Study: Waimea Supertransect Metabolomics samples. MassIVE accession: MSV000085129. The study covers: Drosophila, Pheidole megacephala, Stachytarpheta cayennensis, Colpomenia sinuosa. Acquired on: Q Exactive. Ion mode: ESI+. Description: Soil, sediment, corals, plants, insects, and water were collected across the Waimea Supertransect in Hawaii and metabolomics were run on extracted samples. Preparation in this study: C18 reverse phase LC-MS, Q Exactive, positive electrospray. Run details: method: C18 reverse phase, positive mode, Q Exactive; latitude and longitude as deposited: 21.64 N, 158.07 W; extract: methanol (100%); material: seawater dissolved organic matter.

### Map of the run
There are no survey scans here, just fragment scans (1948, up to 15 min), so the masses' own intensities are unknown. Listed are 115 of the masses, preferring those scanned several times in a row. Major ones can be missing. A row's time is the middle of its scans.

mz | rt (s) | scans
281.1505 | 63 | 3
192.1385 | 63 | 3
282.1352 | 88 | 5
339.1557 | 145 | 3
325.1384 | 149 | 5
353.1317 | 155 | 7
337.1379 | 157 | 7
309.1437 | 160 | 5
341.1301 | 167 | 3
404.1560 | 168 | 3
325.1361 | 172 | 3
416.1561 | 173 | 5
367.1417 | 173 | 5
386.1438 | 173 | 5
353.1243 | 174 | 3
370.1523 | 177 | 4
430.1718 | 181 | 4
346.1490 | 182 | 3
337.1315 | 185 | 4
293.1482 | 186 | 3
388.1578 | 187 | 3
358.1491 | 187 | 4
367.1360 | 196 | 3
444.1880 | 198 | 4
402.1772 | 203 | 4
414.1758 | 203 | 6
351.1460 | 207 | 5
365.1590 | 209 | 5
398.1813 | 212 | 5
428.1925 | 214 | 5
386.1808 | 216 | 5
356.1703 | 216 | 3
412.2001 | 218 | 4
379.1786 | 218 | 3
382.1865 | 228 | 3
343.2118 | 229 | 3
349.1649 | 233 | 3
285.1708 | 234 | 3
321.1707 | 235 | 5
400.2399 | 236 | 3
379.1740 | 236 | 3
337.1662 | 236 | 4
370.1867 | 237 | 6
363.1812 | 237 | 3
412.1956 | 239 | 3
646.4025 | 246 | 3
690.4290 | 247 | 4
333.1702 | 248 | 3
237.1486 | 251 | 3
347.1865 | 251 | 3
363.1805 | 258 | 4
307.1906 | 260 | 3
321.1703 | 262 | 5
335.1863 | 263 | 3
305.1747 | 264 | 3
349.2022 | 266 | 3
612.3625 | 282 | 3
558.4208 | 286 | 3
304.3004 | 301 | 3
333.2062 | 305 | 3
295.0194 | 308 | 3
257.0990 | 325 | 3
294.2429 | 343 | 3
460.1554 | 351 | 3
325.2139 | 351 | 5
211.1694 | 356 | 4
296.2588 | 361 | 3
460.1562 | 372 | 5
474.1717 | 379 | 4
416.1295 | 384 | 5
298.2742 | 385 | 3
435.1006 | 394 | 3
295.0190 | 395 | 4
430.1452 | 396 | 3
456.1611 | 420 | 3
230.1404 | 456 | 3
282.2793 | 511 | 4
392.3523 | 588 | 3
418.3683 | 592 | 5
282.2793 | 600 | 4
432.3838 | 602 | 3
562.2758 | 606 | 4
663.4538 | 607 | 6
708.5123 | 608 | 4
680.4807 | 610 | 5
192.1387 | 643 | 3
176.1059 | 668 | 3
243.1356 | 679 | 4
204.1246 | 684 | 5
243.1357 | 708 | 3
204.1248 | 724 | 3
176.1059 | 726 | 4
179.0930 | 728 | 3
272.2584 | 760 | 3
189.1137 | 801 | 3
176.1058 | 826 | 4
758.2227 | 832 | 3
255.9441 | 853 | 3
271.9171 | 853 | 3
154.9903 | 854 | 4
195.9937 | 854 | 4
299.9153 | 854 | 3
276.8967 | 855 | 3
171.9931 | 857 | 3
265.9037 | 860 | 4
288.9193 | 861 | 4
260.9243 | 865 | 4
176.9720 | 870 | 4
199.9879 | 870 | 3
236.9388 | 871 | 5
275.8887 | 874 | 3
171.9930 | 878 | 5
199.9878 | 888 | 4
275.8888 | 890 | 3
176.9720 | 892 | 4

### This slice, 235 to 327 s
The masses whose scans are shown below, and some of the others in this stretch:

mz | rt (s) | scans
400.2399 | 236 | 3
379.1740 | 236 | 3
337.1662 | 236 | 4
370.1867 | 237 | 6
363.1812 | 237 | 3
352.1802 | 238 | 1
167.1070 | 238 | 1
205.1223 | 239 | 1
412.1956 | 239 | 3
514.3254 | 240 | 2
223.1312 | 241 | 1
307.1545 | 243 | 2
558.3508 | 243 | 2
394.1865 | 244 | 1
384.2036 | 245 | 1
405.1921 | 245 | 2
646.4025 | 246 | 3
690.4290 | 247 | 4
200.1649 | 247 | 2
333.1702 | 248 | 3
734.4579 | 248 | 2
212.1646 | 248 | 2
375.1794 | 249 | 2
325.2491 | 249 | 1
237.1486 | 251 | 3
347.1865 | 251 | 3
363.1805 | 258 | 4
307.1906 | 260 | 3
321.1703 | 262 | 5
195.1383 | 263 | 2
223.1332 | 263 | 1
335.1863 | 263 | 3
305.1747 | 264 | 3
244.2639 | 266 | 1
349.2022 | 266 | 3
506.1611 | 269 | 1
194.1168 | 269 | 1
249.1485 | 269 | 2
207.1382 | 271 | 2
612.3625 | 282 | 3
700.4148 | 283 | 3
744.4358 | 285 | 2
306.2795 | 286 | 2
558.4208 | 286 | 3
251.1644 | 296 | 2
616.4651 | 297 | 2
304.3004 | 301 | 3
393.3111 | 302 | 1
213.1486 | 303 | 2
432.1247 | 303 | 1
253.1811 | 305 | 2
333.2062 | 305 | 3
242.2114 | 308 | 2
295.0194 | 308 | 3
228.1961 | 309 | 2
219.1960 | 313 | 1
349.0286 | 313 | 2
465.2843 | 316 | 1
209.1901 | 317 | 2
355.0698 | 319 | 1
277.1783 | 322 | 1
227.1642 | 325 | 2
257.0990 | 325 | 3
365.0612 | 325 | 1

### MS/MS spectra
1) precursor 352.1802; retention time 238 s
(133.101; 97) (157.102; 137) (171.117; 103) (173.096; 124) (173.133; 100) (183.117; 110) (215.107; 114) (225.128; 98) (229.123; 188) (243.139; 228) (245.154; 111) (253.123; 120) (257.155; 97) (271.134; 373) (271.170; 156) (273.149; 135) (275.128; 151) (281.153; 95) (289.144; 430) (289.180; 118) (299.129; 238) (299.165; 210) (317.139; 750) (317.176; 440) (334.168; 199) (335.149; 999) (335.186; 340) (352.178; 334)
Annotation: Reads as calcium adduct ion (CaC17H30NO4+).

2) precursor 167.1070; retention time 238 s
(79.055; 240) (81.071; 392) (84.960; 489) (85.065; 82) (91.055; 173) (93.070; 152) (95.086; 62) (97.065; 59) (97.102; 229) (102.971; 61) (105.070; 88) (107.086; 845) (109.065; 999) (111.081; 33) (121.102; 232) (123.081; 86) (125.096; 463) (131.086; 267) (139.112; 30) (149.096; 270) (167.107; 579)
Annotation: C10H15O2+; most likely C10H14O2 as [M+H]+. No structure assigned.
Peaks: m/z 79.055 C6H7+; m/z 81.071 C6H9+; m/z 85.065 C5H9O+; m/z 91.055 C7H7+; m/z 93.070 C7H9+; m/z 95.086 C7H11+; m/z 97.065 C6H9O+; m/z 97.102 C7H13+; m/z 105.070 C8H9+; m/z 107.086 C8H11+; m/z 109.065 C7H9O+; m/z 121.102 C9H13+; m/z 123.081 C8H11O+; m/z 125.096 C8H13O+; m/z 131.086 C10H11+; m/z 149.096 C10H13O+; m/z 167.107 precursor

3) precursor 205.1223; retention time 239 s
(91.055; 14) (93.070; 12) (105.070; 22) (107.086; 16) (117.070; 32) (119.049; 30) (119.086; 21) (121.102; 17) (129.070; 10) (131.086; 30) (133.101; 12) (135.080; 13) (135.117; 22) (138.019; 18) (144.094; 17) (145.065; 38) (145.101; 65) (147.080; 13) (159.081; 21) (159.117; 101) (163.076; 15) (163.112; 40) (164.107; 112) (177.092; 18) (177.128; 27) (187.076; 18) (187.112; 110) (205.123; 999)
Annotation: Composition C13H17O2+; not identified further.
Peaks: m/z 91.055 C7H7+; m/z 93.070 C7H9+; m/z 105.070 C8H9+; m/z 107.086 C8H11+; m/z 117.070 C9H9+; m/z 119.049 C8H7O+; m/z 119.086 C9H11+; m/z 121.102 C9H13+; m/z 129.070 C10H9+; m/z 131.086 C10H11+; m/z 133.101 C10H13+; m/z 135.080 C9H11O+; m/z 135.117 C10H15+; m/z 144.094 C11H12+•; m/z 145.065 C10H9O+; m/z 145.101 C11H13+; m/z 147.080 C10H11O+; m/z 159.081 C11H11O+; m/z 159.117 C12H15+; m/z 163.076 C10H11O2+; m/z 163.112 C11H15O+; m/z 177.092 C11H13O2+; m/z 177.128 C12H17O+; m/z 187.112 C13H15O+; m/z 205.123 precursor

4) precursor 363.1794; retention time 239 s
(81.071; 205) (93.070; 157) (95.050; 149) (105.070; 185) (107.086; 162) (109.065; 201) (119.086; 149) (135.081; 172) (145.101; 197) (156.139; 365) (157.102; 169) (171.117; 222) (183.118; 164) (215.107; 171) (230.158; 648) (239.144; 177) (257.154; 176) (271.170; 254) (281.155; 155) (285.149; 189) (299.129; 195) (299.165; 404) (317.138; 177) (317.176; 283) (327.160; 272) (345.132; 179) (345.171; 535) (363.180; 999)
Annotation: Mass differences fit 2 H2O to 327.160, CH2O2 to 317.176, C2H6O to 317.138, CH2O2 + H2O to 299.165. By mass alone: 171.117 C13H15+, 157.102 C12H13+, 145.101 C11H13+, 135.081 C9H11O+, 119.086 C9H11+, 109.065 C7H9O+, 107.086 C8H11+, 105.070 C8H9+, 95.050 C6H7O+, 93.070 C7H9+, 81.071 C6H9+.

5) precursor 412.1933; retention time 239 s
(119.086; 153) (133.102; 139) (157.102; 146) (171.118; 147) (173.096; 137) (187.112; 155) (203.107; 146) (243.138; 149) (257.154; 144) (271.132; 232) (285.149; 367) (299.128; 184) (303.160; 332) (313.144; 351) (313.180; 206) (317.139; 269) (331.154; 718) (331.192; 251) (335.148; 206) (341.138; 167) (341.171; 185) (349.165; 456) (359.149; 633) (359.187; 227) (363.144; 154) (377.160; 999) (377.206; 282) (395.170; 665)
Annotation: Candidate ion formulas, none certain: C18H31NNaO8+ 0.98. The first would be C18H31NO8 as [M+Na]+. Under C18H31NNaO8+: fragment formulas: 395.170 C18H28NaO8+, 335.148 C16H24NaO6+, 317.139 C18H21O5+, 257.154 C17H21O2+, 243.138 C16H19O2+, 203.107 C13H15O2+, 187.112 C13H15O+, 173.096 C12H13O+, 171.118 C13H15+, 157.102 C12H13+, 133.102 C10H13+, 119.086 C9H11+.

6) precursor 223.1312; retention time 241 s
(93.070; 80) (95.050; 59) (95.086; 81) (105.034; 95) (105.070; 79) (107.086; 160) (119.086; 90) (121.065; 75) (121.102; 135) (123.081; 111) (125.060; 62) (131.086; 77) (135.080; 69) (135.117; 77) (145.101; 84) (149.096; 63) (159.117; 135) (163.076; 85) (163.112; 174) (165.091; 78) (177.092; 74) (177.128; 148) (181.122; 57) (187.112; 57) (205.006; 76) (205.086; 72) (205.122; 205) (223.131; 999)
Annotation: Mass differences fit H2O to 205.122, 2 H2O to 187.112, C2H2O to 181.122. By mass alone: 159.117 C12H15+, 145.101 C11H13+, 135.117 C10H15+, 131.086 C10H11+, 105.070 C8H9+, 95.086 C7H11+.

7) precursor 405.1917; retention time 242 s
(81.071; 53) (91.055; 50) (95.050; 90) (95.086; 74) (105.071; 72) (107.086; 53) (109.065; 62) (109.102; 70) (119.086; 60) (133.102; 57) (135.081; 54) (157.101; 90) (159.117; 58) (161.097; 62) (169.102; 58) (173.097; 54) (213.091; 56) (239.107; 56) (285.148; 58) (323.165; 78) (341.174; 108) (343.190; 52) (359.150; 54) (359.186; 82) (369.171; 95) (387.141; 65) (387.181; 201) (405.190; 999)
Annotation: Mass differences fit 2 H2O to 369.171, CH2O2 to 359.186, C2H6O to 359.150. By mass alone: 169.102 C13H13+, 159.117 C12H15+, 157.101 C12H13+, 133.102 C10H13+, 119.086 C9H11+, 109.102 C8H13+, 109.065 C7H9O+, 107.086 C8H11+, 105.071 C8H9+, 95.086 C7H11+, 95.050 C6H7O+, 91.055 C7H7+, 81.071 C6H9+.

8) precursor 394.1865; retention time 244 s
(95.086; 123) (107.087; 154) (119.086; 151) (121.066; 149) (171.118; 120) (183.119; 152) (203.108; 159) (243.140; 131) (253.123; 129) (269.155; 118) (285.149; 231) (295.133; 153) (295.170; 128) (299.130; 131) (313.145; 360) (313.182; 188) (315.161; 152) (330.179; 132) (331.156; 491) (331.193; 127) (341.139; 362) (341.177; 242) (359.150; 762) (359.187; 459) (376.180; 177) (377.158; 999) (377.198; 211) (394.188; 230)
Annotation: C20H28NO7+; most likely C20H24O7 as [M+NH4]+. No structure assigned.
Peaks: m/z 95.086 C7H11+; m/z 107.087 C8H11+; m/z 119.086 C9H11+; m/z 121.066 C8H9O+; m/z 171.118 C13H15+; m/z 203.108 C13H15O2+; m/z 243.140 C16H19O2+; m/z 253.123 C17H17O2+; m/z 269.155 C18H21O2+; m/z 285.149 C18H21O3+; m/z 295.133 C19H19O3+; m/z 299.130 C18H19O4+; m/z 313.145 C19H21O4+; m/z 315.161 C19H23O4+; m/z 331.156 C19H23O5+; m/z 341.139 C20H21O5+; m/z 359.150 C20H23O6+; m/z 394.188 precursor

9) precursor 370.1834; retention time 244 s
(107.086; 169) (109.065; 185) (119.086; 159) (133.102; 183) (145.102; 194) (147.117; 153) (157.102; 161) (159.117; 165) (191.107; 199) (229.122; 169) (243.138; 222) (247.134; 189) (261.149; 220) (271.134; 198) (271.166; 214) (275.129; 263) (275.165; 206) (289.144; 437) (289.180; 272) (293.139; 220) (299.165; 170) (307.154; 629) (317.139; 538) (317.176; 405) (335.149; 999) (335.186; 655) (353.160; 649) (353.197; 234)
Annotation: Tentative composition C16H29NNaO7+. Another ion of the same compound would help confirm this.
Peaks: m/z 107.086 C8H11+; m/z 109.065 C7H9O+; m/z 119.086 C9H11+; m/z 133.102 C10H13+; m/z 145.102 C11H13+; m/z 147.117 C11H15+; m/z 157.102 C12H13+; m/z 159.117 C12H15+; m/z 191.107 C12H15O2+; m/z 229.122 C15H17O2+; m/z 247.134 C15H19O3+; m/z 275.129 C16H19O4+; m/z 293.139 C16H21O5+; m/z 307.154 C15H24NaO5+

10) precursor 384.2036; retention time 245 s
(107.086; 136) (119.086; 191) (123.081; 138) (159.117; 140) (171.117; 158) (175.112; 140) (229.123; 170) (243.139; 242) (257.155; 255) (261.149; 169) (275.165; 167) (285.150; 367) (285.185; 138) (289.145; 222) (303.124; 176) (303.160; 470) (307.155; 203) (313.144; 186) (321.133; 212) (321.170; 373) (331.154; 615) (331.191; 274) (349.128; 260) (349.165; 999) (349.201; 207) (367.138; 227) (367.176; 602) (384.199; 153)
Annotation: C19H30NO7+; most likely C19H26O7 as [M+NH4]+. No structure assigned. This scan alone may not settle the call.
Peaks: m/z 107.086 C8H11+; m/z 119.086 C9H11+; m/z 123.081 C8H11O+; m/z 159.117 C12H15+; m/z 171.117 C13H15+; m/z 175.112 C12H15O+; m/z 243.139 C16H19O2+; m/z 257.155 C17H21O2+; m/z 261.149 C16H21O3+; m/z 275.165 C17H23O3+; m/z 285.150 C18H21O3+; m/z 289.145 C17H21O4+; m/z 303.124 C17H19O5+; m/z 303.160 C18H23O4+; m/z 307.155 C17H23O5+; m/z 313.144 C19H21O4+; m/z 321.170 C18H25O5+; m/z 331.154 C19H23O5+; m/z 349.165 C19H25O6+; m/z 367.176 C19H27O7+; m/z 384.199 precursor

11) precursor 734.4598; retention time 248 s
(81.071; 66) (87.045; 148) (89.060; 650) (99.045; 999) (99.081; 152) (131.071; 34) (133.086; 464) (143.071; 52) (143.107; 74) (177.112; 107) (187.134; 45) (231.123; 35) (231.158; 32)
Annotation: By mass alone: 143.107 C8H15O2+, 143.071 C7H11O3+, 99.081 C6H11O+, 99.045 C5H7O2+, 89.060 C4H9O2+, 87.045 C4H7O2+, 81.071 C6H9+. Candidate ion formulas, none certain: C39H64N3O10+ 0.12.

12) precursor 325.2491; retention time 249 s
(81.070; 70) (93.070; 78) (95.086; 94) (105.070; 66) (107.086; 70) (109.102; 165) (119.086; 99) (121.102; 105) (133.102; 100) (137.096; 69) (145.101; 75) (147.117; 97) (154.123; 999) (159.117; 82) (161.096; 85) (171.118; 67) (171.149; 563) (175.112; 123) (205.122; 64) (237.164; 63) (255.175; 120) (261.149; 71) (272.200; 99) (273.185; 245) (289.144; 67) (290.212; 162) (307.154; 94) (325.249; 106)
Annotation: C18H33N2O3+; most likely C18H32N2O3 as [M+H]+. No structure assigned. This scan alone may not settle the call.
Peaks: m/z 81.070 C6H9+; m/z 93.070 C7H9+; m/z 95.086 C7H11+; m/z 105.070 C8H9+; m/z 107.086 C8H11+; m/z 109.102 C8H13+; m/z 119.086 C9H11+; m/z 121.102 C9H13+; m/z 133.102 C10H13+; m/z 137.096 C9H13O+; m/z 145.101 C11H13+; m/z 147.117 C11H15+; m/z 154.123 C9H16NO+; m/z 159.117 C12H15+; m/z 161.096 C11H13O+; m/z 171.118 C13H15+; m/z 171.149 C9H19N2O+; m/z 175.112 C12H15O+; m/z 290.212 C18H28NO2+; m/z 325.249 precursor

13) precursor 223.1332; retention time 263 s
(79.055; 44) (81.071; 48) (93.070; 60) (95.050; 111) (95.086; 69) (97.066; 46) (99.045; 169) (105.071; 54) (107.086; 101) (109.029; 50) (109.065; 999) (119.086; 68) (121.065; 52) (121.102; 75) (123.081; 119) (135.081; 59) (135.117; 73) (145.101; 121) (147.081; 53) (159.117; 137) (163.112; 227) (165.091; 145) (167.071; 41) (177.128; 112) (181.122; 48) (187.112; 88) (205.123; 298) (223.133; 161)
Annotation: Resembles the [M+H]+ spectrum of Rupestonic acid (C=C(C(=O)O)C1CCC(C)C2CC(=O)C(C)=C2C1, m/z 249.1485); the precursor differs by -C2H2. So [M+H]+ of C13H18O3. The scaffold is a hypothesis.
Peaks: m/z 79.055 C6H7+; m/z 81.071 C6H9+; m/z 93.070 C7H9+; m/z 95.050 C6H7O+; m/z 95.086 C7H11+; m/z 97.066 C6H9O+; m/z 105.071 C8H9+; m/z 107.086 C8H11+; m/z 109.065 C7H9O+; m/z 119.086 C9H11+; m/z 121.065 C8H9O+; m/z 121.102 C9H13+; m/z 123.081 C8H11O+; m/z 135.081 C9H11O+; m/z 135.117 C10H15+; m/z 145.101 C11H13+; m/z 147.081 C10H11O+; m/z 159.117 C12H15+; m/z 163.112 C11H15O+; m/z 177.128 C12H17O+; m/z 187.112 C13H15O+; m/z 205.123 C13H17O2+; m/z 223.133 precursor

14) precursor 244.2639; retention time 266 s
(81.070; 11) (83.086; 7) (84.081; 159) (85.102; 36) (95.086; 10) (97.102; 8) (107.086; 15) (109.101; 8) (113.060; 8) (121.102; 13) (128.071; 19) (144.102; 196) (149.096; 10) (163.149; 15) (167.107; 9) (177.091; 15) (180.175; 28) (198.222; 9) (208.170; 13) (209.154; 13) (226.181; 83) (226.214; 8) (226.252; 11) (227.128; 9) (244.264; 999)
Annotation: Tentative composition C15H34NO+.

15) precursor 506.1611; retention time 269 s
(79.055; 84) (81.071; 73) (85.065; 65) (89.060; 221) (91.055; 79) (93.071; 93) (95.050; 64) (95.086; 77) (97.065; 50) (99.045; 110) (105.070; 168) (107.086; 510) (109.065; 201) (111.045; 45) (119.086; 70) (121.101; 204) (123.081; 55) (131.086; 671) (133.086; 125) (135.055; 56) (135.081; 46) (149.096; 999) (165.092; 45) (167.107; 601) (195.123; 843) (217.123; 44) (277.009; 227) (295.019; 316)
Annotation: By mass alone: 131.086 C10H11+, 123.081 C8H11O+, 121.101 C9H13+, 119.086 C9H11+, 109.065 C7H9O+, 107.086 C8H11+, 105.070 C8H9+, 99.045 C5H7O2+, 97.065 C6H9O+, 95.086 C7H11+, 95.050 C6H7O+, 93.071 C7H9+, 91.055 C7H7+, 89.060 C4H9O2+, 85.065 C5H9O+, 81.071 C6H9+, 79.055 C6H7+.

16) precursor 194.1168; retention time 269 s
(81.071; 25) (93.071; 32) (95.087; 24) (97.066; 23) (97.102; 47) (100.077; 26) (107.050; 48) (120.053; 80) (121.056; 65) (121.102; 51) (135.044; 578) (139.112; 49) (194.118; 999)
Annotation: Tentative composition C11H16NO2+. This scan alone may not settle the call.
Peaks: m/z 81.071 C6H9+; m/z 93.071 C7H9+; m/z 95.087 C7H11+; m/z 97.102 C7H13+; m/z 100.077 C5H10NO+; m/z 107.050 C7H7O+; m/z 121.102 C9H13+; m/z 135.044 C8H7O2+; m/z 139.112 C9H15O+; m/z 194.118 precursor

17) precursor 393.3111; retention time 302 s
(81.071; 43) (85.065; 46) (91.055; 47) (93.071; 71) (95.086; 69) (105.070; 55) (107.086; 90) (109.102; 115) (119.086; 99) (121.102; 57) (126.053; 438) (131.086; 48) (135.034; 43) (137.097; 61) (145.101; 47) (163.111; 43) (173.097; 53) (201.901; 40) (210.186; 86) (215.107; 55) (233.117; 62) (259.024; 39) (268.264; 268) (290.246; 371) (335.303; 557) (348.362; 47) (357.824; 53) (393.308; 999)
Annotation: By mass alone: 145.101 C11H13+, 137.097 C9H13O+, 131.086 C10H11+, 121.102 C9H13+, 119.086 C9H11+, 109.102 C8H13+, 107.086 C8H11+, 105.070 C8H9+, 95.086 C7H11+, 93.071 C7H9+, 91.055 C7H7+, 85.065 C5H9O+, 81.071 C6H9+.

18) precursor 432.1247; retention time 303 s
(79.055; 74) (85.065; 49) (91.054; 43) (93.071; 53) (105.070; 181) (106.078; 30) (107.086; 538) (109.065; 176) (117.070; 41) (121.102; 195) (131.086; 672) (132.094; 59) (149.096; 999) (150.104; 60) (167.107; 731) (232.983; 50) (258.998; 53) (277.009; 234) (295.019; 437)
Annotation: By mass alone: 131.086 C10H11+, 121.102 C9H13+, 109.065 C7H9O+, 107.086 C8H11+, 105.070 C8H9+, 93.071 C7H9+, 79.055 C6H7+. Candidate ion formulas, none certain: C16H22N3O11+ 0.45.

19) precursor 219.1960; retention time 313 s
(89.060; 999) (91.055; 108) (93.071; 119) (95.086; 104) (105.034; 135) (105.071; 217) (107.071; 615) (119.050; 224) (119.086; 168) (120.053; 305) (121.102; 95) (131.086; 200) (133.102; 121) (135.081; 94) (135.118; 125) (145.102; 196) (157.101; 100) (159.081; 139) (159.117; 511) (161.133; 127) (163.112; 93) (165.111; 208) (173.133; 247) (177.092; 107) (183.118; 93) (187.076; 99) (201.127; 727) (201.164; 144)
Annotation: C12H27O3+; most likely C12H26O3 as [M+H]+. No structure assigned.

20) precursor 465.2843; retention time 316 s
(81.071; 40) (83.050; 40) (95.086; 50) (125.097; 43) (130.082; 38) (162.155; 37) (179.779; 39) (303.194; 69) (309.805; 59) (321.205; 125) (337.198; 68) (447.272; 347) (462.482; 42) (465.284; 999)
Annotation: Tentative composition C24H42NaO7+. This scan alone may not settle the call.

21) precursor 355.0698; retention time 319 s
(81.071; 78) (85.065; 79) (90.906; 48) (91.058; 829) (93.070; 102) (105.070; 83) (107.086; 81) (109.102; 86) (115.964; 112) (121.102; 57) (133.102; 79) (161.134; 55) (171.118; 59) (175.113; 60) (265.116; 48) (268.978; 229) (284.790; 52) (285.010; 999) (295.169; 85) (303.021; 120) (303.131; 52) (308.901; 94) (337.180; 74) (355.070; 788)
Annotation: By mass alone: 133.102 C10H13+, 121.102 C9H13+, 109.102 C8H13+, 107.086 C8H11+, 105.070 C8H9+, 93.070 C7H9+, 85.065 C5H9O+, 81.071 C6H9+.

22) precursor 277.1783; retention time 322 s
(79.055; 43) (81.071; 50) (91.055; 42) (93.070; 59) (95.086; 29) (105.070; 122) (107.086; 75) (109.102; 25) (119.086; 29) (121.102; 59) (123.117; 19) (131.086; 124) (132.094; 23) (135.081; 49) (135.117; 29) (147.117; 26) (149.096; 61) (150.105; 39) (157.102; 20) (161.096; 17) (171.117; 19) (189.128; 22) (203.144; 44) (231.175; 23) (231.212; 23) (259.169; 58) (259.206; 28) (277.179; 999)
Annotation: Tentative composition C15H26NaO3+.
Peaks: m/z 79.055 C6H7+; m/z 81.071 C6H9+; m/z 91.055 C7H7+; m/z 93.070 C7H9+; m/z 95.086 C7H11+; m/z 105.070 C8H9+; m/z 107.086 C8H11+; m/z 109.102 C8H13+; m/z 119.086 C9H11+; m/z 121.102 C9H13+; m/z 123.117 C9H15+; m/z 131.086 C10H11+; m/z 132.094 C10H12+•; m/z 135.081 C9H11O+; m/z 135.117 C10H15+; m/z 147.117 C11H15+; m/z 149.096 C10H13O+; m/z 150.105 C10H14O+•; m/z 157.102 C12H13+; m/z 171.117 C13H15+; m/z 189.128 C13H17O+; m/z 203.144 C14H19O+; m/z 277.179 precursor

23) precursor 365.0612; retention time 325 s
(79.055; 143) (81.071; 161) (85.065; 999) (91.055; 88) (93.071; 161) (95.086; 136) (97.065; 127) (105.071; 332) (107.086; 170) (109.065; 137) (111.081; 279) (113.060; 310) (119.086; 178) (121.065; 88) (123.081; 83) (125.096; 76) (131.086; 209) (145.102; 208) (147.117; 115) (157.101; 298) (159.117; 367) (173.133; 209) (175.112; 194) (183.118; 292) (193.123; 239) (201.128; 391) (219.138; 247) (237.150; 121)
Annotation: By mass alone: 159.117 C12H15+, 157.101 C12H13+, 147.117 C11H15+, 145.102 C11H13+, 131.086 C10H11+, 121.065 C8H9O+, 119.086 C9H11+, 113.060 C6H9O2+, 111.081 C7H11O+, 109.065 C7H9O+, 107.086 C8H11+, 105.071 C8H9+, 97.065 C6H9O+, 95.086 C7H11+, 93.071 C7H9+, 91.055 C7H7+, 85.065 C5H9O+, 81.071 C6H9+, 79.055 C6H7+.

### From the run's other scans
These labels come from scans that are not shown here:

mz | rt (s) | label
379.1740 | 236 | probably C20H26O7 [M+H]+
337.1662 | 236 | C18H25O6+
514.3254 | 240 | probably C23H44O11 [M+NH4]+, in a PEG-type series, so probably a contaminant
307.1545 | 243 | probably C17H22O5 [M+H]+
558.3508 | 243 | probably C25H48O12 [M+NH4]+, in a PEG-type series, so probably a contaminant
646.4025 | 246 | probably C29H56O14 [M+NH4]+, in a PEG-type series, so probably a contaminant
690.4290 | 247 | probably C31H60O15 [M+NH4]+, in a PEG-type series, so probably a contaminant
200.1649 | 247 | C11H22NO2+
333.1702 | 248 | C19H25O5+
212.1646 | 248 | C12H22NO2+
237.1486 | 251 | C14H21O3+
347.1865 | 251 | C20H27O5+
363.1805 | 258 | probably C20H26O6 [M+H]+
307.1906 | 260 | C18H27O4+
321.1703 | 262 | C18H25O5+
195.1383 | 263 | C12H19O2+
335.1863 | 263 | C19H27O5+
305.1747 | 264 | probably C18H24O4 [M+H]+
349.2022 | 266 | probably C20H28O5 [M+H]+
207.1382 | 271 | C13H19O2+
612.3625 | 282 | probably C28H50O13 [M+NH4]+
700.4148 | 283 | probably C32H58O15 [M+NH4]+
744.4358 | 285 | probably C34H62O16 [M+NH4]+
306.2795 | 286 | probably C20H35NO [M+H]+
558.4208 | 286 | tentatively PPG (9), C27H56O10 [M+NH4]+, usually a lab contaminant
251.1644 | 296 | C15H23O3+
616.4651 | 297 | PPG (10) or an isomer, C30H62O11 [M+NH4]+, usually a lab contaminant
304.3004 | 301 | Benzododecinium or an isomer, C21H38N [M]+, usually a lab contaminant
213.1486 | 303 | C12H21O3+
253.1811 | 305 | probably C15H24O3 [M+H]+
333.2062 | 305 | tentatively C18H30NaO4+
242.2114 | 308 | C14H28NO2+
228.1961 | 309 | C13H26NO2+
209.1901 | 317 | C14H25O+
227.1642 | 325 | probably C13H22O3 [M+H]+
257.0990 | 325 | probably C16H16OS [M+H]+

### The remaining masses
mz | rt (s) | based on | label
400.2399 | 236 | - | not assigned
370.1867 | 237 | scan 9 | tentatively C16H29NNaO7+
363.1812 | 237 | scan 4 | not assigned
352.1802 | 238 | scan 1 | probably a calcium adduct ion
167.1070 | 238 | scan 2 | probably C10H14O2 [M+H]+
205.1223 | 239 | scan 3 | C13H17O2+
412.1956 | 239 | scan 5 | not assigned
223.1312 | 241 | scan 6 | not assigned
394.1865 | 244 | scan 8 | probably C20H24O7 [M+NH4]+
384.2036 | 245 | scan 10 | probably C19H26O7 [M+NH4]+
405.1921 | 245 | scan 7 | not assigned
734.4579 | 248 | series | likely an ethoxylated polymer, one of a series with steps of C2H4O
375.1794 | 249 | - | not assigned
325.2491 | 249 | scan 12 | probably C18H32N2O3 [M+H]+
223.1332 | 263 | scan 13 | probably C13H18O3 [M+H]+
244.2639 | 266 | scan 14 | tentatively C15H34NO+
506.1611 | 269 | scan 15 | not assigned
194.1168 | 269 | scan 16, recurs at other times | tentatively C11H16NO2+ (perhaps background, or a peak's tail)
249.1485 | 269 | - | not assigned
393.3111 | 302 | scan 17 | not assigned
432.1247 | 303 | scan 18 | not assigned
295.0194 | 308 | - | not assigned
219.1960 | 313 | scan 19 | probably C12H26O3 [M+H]+
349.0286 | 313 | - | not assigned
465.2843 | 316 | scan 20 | tentatively C24H42NaO7+
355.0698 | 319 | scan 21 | not assigned
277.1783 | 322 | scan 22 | tentatively C15H26NaO3+
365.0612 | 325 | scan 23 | not assigned